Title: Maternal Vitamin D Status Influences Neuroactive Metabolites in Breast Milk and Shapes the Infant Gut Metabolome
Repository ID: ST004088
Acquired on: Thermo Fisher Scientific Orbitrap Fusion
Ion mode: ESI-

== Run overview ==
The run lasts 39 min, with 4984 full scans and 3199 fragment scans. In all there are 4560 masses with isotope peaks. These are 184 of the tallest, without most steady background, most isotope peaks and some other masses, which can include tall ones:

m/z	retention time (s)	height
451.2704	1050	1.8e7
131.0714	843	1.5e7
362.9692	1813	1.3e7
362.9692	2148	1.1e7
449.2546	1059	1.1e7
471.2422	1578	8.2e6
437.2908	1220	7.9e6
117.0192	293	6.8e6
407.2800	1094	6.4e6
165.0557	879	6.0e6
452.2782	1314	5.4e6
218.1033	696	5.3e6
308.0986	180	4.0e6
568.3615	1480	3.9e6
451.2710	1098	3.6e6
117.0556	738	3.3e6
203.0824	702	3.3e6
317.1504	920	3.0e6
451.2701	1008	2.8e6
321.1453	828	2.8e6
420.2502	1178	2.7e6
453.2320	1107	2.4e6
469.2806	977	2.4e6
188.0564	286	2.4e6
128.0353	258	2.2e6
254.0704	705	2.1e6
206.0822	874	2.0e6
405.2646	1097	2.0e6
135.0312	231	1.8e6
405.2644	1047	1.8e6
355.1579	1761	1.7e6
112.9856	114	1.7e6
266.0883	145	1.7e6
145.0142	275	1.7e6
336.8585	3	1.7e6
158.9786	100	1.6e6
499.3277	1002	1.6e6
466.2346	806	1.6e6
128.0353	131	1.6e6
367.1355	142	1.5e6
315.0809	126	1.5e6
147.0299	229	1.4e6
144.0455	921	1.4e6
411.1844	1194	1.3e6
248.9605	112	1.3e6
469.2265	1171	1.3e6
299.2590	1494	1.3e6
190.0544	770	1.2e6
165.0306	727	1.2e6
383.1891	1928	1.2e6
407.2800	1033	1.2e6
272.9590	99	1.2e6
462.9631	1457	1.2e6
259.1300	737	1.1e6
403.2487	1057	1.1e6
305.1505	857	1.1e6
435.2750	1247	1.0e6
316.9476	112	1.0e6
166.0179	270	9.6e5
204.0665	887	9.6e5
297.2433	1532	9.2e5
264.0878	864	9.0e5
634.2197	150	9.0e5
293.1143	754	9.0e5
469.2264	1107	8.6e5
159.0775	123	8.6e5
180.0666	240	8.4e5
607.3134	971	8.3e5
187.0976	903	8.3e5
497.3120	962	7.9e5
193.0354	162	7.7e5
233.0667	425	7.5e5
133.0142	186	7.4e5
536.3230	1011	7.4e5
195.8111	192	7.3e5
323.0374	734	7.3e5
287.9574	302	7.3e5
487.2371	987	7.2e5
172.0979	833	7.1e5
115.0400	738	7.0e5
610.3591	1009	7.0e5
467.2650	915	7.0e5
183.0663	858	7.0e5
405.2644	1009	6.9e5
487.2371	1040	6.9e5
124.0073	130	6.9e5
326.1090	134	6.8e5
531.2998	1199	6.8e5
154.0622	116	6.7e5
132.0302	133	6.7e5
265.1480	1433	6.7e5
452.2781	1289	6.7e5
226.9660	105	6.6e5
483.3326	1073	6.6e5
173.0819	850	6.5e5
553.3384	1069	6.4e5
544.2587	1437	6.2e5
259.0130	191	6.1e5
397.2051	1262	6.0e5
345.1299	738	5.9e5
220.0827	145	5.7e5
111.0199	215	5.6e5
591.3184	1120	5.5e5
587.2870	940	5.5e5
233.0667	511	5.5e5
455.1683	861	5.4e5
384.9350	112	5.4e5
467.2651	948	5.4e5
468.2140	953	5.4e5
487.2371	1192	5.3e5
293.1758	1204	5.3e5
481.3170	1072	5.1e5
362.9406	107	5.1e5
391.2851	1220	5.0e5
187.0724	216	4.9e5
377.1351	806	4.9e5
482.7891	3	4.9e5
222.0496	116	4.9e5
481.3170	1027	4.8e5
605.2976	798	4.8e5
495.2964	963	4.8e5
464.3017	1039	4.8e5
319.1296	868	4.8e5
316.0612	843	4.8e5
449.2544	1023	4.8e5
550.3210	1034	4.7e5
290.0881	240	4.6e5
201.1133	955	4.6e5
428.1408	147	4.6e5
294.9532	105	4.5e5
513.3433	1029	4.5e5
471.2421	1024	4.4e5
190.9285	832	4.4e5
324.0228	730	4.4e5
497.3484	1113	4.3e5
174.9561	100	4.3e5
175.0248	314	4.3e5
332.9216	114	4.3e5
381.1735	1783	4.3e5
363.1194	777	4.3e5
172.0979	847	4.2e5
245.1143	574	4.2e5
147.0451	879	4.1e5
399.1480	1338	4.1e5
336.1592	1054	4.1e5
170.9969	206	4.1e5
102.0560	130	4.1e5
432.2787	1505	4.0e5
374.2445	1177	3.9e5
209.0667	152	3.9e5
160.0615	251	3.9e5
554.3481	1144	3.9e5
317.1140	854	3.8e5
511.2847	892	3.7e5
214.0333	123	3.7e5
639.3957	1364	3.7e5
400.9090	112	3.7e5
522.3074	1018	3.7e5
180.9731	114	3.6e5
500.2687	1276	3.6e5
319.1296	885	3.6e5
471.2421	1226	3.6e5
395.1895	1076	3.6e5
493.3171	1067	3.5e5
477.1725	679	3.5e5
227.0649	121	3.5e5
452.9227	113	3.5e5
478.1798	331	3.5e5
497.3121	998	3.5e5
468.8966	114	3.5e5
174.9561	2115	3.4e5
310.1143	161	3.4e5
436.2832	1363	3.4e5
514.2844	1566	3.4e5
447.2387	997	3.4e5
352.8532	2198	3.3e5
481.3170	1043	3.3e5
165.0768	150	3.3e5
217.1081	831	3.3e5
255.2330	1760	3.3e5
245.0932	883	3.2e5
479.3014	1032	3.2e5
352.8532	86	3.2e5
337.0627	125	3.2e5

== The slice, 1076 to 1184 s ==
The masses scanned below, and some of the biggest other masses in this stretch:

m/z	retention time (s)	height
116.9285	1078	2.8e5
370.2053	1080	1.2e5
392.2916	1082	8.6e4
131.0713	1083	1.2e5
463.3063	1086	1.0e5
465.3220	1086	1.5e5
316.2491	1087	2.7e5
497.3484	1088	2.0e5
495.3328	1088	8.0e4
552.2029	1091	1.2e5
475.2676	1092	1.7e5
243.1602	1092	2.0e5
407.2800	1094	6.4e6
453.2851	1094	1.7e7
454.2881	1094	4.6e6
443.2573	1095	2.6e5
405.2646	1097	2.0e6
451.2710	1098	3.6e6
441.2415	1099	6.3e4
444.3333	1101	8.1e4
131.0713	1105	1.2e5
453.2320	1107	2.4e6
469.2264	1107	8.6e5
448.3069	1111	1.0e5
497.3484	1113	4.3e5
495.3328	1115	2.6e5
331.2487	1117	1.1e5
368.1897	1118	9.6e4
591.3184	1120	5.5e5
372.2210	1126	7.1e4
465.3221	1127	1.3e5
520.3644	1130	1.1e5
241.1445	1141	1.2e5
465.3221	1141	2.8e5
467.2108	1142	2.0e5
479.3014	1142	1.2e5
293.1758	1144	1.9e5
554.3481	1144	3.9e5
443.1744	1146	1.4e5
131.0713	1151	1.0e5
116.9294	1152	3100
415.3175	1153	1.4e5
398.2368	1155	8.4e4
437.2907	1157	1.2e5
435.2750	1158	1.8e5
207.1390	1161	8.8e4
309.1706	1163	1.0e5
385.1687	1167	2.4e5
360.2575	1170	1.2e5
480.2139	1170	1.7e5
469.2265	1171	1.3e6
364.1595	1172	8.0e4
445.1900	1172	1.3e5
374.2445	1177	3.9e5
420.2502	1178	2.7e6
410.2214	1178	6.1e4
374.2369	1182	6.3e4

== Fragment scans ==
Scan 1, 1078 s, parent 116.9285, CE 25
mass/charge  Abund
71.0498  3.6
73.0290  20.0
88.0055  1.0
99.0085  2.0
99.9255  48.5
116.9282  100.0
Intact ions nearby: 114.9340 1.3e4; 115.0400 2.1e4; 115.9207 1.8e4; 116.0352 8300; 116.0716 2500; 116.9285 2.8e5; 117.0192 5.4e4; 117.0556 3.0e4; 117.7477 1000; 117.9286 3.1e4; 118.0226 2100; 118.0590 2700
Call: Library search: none. No formula scored well.

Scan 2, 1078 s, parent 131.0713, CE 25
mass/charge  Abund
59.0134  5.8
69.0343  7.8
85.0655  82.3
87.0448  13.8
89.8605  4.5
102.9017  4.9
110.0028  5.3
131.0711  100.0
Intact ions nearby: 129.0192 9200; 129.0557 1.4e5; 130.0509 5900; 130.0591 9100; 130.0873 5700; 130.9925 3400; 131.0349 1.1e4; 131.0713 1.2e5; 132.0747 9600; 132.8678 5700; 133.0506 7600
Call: The ion is C6H11O3-. (p = 1.00)

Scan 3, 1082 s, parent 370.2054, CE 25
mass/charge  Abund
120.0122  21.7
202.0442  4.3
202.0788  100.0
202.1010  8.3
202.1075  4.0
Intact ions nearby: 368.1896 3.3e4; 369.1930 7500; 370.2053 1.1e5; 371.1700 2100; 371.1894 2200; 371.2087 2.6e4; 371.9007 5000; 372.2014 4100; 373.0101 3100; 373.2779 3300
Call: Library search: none. Ranked ion formulas (unconfirmed): C19H32NO4S-, score 0.63. If right, neutral C19H33NO4S, [M-H]-.

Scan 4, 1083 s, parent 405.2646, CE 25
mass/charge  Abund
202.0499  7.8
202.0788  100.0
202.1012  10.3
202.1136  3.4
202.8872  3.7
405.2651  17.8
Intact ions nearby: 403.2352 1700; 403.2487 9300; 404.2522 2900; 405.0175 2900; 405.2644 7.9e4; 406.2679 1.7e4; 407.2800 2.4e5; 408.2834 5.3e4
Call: Ion C24H37O5-, likely [M-H]- of C24H38O5; structure open. (p = 0.97).
Candidates for C24H38O5 [M-H]-, with the chance of each:
  18% 7-Ketodeoxycholic acid, CC(CCC(=O)O)C1CCC2C3C(=O)CC4CC(O)CCC4(C)C3CC(O)C12C
  82% other

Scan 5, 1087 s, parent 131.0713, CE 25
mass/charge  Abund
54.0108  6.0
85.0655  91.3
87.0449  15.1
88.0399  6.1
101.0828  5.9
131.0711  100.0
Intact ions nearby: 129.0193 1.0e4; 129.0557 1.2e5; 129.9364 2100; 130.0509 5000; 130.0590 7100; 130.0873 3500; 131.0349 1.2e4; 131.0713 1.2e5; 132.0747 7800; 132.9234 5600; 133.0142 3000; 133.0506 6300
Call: The ion is C6H11O3-. (p = 1.00)

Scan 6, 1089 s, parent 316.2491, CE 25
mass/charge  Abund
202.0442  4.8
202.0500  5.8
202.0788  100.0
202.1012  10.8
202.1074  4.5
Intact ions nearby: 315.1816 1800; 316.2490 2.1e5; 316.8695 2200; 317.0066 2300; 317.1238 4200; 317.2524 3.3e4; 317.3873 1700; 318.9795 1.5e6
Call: Ion formula probably C17H34NO4-. Some main peaks are unassigned, so the spectrum may be mixed.

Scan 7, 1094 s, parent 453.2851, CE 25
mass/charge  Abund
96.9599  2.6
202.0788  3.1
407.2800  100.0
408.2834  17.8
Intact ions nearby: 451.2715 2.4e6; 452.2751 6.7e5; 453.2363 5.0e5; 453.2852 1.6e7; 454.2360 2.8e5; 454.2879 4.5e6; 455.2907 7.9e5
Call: The ion is C25H41O7-. (p = 0.99)

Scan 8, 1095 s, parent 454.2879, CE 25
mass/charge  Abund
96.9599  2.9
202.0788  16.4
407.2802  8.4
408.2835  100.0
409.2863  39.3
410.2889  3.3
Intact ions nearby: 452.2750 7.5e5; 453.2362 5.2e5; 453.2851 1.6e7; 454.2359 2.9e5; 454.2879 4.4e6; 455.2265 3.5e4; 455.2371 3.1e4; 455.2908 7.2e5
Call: The ion is C25H41O7-. What was isolated is the M+1 isotope of that ion.

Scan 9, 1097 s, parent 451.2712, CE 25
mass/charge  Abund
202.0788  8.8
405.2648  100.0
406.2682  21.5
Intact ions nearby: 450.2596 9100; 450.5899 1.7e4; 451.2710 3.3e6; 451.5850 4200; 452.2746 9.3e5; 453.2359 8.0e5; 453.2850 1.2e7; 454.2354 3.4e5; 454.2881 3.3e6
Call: This mass peaks at the same time as that of scan 4, and the two masses fit one molecule, C24H38O5, as [M-H]- there and [M+HCOO]- here. That would make the ion C25H39O7-.

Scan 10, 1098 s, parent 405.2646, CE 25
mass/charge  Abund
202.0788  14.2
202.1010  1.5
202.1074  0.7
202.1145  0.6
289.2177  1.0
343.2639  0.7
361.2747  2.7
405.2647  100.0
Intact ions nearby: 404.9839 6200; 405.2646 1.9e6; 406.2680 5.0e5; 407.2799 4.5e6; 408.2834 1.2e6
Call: Ion C24H37O5-, likely [M-H]- of C24H38O5; structure open. (p = 0.96).
Candidates for C24H38O5 [M-H]-, with the chance of each:
  18% 7-Ketodeoxycholic acid, CC(CCC(=O)O)C1CCC2C3C(=O)CC4CC(O)CCC4(C)C3CC(O)C12C
  82% other

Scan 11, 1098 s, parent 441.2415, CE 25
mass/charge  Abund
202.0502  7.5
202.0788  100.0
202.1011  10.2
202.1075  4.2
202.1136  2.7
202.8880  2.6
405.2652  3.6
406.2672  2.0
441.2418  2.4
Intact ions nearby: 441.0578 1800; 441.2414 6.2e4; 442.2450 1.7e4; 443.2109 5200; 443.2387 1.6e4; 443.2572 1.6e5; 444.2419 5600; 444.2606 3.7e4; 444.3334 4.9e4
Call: This mass peaks at the same time as that of scan 4, and the two masses fit one molecule, C24H38O5, as [M-H]- there and [M+Cl]- here. So this ion is probably C24H38ClO5-.

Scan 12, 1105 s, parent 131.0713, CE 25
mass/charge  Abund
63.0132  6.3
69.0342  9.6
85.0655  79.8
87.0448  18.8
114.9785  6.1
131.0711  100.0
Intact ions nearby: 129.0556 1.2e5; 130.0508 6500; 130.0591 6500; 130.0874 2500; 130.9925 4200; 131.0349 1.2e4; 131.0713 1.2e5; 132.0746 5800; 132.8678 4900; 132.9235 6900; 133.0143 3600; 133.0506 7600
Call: The ion is C6H11O3-. (p = 1.00)

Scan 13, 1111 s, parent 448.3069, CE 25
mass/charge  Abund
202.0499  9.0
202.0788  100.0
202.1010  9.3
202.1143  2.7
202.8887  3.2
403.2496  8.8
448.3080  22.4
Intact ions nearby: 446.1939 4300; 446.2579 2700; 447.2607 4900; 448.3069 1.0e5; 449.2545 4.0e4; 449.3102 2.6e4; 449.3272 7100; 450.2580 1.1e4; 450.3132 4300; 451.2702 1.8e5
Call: Tentatively glycodeoxycholic acid, CC(CCC(=O)NCC(=O)O)C1CCC2C3CCC4CC(O)CCC4(C)C3CC(O)C12C or a related isomer (C26H43NO5, [M-H]-). (p = 0.56).
Candidates for C26H43NO5 [M-H]-, with the chance of each:
  38% glycodeoxycholic acid, CC(CCC(=O)NCC(=O)O)C1CCC2C3CCC4CC(O)CCC4(C)C3CC(O)C12C
  3% Glycohyodeoxycholic acid, CC(CCC(=O)NCC(=O)O)C1CCC2C3CC(O)C4CC(O)CCC4(C)C3CCC12C
  59% other

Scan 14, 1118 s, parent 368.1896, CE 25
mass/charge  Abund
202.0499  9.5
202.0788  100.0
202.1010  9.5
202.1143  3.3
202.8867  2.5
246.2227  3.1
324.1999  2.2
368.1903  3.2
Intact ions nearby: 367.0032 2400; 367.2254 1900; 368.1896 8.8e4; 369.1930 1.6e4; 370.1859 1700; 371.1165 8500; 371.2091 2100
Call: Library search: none. Ranked ion formulas (unconfirmed): C19H30NO4S-, score 0.69. If right, neutral C19H31NO4S, [M-H]-.

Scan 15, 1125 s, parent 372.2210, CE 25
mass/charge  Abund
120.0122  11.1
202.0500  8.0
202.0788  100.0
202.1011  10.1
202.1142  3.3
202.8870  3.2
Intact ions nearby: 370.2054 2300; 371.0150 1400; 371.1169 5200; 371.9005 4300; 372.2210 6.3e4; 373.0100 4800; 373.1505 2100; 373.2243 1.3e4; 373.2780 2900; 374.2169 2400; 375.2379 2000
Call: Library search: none. Ranked ion formulas (unconfirmed): C19H34NO4S-, score 0.66. If right, neutral C19H35NO4S, [M-H]-.

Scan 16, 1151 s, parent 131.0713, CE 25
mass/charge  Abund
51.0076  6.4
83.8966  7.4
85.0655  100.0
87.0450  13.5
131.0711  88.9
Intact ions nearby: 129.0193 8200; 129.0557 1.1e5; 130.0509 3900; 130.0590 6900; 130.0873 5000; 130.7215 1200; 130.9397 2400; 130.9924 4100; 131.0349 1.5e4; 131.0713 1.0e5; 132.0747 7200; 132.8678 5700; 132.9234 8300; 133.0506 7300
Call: The ion is C6H11O3-. (p = 1.00)

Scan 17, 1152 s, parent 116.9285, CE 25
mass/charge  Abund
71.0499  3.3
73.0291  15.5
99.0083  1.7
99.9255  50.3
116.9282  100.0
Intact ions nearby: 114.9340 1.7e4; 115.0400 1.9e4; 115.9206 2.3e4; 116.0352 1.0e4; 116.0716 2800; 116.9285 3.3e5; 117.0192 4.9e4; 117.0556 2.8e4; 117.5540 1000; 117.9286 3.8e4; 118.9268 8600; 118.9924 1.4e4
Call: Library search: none. No formula scored well.

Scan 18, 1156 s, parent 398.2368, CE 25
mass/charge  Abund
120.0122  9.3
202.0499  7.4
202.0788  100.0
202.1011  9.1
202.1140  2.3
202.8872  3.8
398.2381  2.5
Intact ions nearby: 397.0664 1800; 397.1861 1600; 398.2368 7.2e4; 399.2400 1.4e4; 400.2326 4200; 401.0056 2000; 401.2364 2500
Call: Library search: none. Ranked ion formulas (unconfirmed): C21H36NO4S-, score 0.77. If right, neutral C21H37NO4S, [M-H]-.

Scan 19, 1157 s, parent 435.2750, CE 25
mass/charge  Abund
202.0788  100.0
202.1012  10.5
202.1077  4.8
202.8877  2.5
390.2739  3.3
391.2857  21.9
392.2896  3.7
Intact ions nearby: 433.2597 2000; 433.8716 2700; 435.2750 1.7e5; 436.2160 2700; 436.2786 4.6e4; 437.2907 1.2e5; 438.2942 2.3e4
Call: The ion is C25H39O6-. (p = 0.90)

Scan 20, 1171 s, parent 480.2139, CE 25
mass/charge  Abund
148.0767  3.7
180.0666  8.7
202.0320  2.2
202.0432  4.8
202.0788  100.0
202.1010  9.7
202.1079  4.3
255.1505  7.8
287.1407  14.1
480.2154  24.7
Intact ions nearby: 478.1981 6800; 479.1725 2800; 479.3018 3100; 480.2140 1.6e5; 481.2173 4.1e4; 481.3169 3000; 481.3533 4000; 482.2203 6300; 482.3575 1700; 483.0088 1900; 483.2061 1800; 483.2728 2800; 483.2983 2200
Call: Ion formula probably C26H30N3O6-. (p = 0.51)

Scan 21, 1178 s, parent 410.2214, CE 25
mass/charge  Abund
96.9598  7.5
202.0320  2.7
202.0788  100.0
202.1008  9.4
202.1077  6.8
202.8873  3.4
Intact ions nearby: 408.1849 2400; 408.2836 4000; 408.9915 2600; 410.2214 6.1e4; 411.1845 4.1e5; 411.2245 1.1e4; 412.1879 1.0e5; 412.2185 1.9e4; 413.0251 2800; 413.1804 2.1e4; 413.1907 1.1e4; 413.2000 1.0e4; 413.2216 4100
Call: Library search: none. Ranked ion formulas (unconfirmed): C18H36NO7S-, score 0.14.

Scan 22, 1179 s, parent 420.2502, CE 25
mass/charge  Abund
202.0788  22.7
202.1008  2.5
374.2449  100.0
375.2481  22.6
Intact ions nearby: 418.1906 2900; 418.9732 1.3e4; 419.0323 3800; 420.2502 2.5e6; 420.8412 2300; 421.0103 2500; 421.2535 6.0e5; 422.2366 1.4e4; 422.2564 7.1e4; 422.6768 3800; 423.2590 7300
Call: Ion formula probably C22H34N3O5-. (p = 0.57)

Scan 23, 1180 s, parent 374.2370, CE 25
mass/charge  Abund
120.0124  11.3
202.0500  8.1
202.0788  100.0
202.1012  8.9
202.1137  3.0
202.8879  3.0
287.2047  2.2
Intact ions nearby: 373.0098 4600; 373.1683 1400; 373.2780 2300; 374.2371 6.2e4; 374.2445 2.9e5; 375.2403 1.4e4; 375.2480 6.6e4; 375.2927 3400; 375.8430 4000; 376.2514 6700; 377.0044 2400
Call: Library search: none. Ranked ion formulas (unconfirmed): C19H36NO4S-, score 0.68. If right, neutral C19H37NO4S, [M-H]-. The spectrum may be mixed.

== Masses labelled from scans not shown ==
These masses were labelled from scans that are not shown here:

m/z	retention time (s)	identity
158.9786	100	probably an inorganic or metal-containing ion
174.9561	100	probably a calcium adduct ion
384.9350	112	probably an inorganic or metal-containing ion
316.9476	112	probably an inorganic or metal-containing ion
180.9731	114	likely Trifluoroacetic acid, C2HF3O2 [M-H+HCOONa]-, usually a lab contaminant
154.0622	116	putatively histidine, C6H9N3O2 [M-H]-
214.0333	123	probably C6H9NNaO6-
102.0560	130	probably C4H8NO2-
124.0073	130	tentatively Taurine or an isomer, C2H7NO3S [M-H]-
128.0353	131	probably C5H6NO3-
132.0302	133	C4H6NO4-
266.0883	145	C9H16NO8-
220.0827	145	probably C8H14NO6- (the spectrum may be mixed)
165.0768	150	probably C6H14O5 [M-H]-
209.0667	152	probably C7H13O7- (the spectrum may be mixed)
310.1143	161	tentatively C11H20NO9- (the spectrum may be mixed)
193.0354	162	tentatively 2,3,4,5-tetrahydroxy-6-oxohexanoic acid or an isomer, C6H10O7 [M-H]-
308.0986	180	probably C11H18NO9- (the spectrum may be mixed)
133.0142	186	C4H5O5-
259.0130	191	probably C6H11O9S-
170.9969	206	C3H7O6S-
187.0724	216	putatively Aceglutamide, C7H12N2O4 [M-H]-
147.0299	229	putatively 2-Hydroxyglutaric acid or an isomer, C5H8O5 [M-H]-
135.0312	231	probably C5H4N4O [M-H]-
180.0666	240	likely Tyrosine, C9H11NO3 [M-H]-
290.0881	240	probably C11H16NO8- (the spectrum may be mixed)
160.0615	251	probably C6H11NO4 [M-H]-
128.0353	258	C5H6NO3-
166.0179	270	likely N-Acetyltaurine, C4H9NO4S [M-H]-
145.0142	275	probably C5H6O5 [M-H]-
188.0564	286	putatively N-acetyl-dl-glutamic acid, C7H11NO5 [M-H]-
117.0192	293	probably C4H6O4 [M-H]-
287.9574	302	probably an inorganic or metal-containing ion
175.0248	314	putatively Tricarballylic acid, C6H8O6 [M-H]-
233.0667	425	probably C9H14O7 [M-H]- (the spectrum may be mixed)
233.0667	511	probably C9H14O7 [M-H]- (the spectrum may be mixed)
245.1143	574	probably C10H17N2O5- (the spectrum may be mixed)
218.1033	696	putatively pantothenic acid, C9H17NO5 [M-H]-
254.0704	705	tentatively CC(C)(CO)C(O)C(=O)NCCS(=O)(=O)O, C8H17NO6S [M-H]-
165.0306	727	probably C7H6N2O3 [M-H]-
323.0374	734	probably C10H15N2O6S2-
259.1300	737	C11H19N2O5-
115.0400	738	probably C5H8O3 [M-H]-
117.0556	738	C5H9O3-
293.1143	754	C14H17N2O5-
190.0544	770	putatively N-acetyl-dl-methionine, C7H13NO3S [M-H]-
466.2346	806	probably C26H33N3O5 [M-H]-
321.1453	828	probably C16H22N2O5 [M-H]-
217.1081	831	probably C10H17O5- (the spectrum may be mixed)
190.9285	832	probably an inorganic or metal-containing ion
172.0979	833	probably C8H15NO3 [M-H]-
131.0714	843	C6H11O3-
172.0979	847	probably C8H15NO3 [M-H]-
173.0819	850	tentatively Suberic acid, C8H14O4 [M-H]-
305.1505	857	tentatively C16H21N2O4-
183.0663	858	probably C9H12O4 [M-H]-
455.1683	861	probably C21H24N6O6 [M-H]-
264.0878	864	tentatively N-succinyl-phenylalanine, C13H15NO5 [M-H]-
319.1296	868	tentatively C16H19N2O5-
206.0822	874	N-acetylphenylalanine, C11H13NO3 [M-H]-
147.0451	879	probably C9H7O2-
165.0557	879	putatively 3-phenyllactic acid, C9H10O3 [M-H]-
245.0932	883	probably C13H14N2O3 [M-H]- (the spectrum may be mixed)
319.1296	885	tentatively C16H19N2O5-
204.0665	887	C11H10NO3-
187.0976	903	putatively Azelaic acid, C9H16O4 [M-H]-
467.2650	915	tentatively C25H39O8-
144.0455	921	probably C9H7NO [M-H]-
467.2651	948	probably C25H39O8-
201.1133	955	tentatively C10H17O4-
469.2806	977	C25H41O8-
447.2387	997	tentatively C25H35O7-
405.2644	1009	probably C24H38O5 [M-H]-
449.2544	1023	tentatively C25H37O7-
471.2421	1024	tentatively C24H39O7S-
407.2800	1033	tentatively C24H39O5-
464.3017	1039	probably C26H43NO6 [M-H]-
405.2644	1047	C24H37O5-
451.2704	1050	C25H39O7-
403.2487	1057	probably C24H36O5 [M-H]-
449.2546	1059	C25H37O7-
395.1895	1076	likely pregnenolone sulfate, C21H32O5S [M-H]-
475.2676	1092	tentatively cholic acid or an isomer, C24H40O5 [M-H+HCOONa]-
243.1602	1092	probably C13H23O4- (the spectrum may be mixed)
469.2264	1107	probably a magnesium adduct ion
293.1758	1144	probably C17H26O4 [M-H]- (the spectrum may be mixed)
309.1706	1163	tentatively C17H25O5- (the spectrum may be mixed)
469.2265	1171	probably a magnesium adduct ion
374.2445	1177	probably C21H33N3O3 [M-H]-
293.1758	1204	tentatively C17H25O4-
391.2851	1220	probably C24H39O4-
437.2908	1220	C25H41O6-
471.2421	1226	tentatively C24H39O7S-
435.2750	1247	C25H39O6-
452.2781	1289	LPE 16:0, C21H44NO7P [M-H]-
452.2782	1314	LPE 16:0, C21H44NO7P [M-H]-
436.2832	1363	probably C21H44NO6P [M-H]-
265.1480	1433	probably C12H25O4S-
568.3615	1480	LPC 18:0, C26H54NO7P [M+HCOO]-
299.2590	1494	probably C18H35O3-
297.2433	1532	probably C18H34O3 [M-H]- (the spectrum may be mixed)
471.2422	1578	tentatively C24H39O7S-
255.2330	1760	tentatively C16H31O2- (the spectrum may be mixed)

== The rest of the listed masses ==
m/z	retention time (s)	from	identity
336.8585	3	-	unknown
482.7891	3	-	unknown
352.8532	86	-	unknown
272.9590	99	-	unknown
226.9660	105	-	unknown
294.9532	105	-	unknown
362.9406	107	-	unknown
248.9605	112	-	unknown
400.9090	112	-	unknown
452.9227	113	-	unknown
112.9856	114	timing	probably [M-H]- of the molecule that gives 180.9731 (likely Trifluoroacetic acid), usually a lab contaminant
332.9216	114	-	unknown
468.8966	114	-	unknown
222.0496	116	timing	probably [M-H+HCOONa]- of the molecule that gives 154.0622 (putatively histidine)
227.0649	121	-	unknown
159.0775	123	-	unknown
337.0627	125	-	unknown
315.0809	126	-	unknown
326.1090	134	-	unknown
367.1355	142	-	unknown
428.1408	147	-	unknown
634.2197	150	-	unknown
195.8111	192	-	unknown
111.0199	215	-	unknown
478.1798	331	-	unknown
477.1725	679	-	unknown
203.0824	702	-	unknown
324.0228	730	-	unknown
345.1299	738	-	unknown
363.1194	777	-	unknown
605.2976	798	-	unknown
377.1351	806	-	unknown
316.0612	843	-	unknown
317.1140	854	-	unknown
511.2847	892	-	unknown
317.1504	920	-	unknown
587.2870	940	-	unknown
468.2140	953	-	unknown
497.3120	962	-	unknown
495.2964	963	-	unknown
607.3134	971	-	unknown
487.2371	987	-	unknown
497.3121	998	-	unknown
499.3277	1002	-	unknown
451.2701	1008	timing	probably [M+HCOO]- of the molecule that gives 405.2644 (C24H38O5)
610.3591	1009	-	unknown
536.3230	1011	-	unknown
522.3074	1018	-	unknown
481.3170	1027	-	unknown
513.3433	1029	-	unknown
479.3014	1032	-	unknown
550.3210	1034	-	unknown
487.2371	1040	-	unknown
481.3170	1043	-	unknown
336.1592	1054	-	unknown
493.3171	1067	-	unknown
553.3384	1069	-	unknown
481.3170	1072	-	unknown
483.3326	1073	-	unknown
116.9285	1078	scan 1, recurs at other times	unknown (perhaps background, or a peak's tail)
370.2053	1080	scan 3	unknown
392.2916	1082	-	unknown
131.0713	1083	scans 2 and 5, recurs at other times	C6H11O3- (perhaps background, or a peak's tail)
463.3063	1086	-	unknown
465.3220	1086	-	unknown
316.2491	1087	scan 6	tentatively C17H34NO4- (the spectrum may be mixed)
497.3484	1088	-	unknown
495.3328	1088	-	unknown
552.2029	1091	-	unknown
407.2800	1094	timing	probably [M-H]- of the molecule that gives 475.2676 (tentatively cholic acid or an isomer)
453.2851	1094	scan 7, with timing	probably [M+HCOO]- of the molecule that gives 475.2676 (tentatively cholic acid or an isomer)
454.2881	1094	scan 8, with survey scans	probably an isotope peak of 453.2851
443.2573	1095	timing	probably [M+Cl]- of the molecule that gives 475.2676 (tentatively cholic acid or an isomer)
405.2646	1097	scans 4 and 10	probably C24H38O5 [M-H]-
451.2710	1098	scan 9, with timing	probably [M+HCOO]- of the molecule that gives 405.2646 (C24H38O5)
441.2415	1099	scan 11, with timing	probably [M+Cl]- of the molecule that gives 405.2646 (C24H38O5)
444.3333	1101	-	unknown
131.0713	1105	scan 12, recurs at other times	C6H11O3- (perhaps background, or a peak's tail)
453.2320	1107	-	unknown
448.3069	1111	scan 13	tentatively glycodeoxycholic acid or an isomer, C26H43NO5 [M-H]-
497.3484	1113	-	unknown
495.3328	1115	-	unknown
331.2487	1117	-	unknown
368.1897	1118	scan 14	unknown
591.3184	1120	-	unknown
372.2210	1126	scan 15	unknown
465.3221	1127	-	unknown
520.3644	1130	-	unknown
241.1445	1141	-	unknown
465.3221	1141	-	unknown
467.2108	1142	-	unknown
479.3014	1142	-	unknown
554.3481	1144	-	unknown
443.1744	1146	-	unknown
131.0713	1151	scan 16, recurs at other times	C6H11O3- (perhaps background, or a peak's tail)
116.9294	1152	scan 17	unknown
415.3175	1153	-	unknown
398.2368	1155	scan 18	unknown
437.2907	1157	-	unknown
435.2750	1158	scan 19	C25H39O6-
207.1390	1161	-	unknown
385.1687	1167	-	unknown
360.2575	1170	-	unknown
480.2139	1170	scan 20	tentatively C26H30N3O6-
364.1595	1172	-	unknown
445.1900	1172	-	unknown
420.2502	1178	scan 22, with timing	probably [M+HCOO]- of the molecule that gives 374.2445 (C21H33N3O3)
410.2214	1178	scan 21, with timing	probably [M+Cl]- of the molecule that gives 374.2445 (C21H33N3O3)
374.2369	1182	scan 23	unknown
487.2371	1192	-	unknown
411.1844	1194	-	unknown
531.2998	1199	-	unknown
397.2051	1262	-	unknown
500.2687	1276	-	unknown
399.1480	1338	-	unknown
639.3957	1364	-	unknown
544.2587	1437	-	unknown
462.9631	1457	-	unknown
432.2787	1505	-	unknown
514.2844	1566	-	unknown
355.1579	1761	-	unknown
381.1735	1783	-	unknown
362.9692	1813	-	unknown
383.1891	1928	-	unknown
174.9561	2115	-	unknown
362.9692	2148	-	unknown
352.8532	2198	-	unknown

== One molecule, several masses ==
- At 114 s, 2 masses probably come from one molecule, likely Trifluoroacetic acid (C2HF3O2), usually a lab contaminant: 180.9731 [M-H+HCOONa]- and 112.9856 [M-H]-.
- At 116 s, 2 masses probably come from one molecule, putatively histidine (C6H9N3O2): 154.0622 [M-H]- and 222.0496 [M-H+HCOONa]-.
- At 1009 s, 2 masses probably come from one molecule, C24H38O5: 405.2644 [M-H]- and 451.2701 [M+HCOO]-.
- At 1092 s, 4 masses probably come from one molecule, tentatively cholic acid or an isomer (C24H40O5): 475.2676 [M-H+HCOONa]-, 407.2800 [M-H]-, 453.2851 [M+HCOO]- and 443.2573 [M+Cl]-.
- At 1097 s, 3 masses probably come from one molecule, C24H38O5: 405.2646 [M-H]-, 451.2710 [M+HCOO]- and 441.2415 [M+Cl]-.
- At 1177 s, 3 masses probably come from one molecule, C21H33N3O3: 374.2445 [M-H]-, 420.2502 [M+HCOO]- and 410.2214 [M+Cl]-.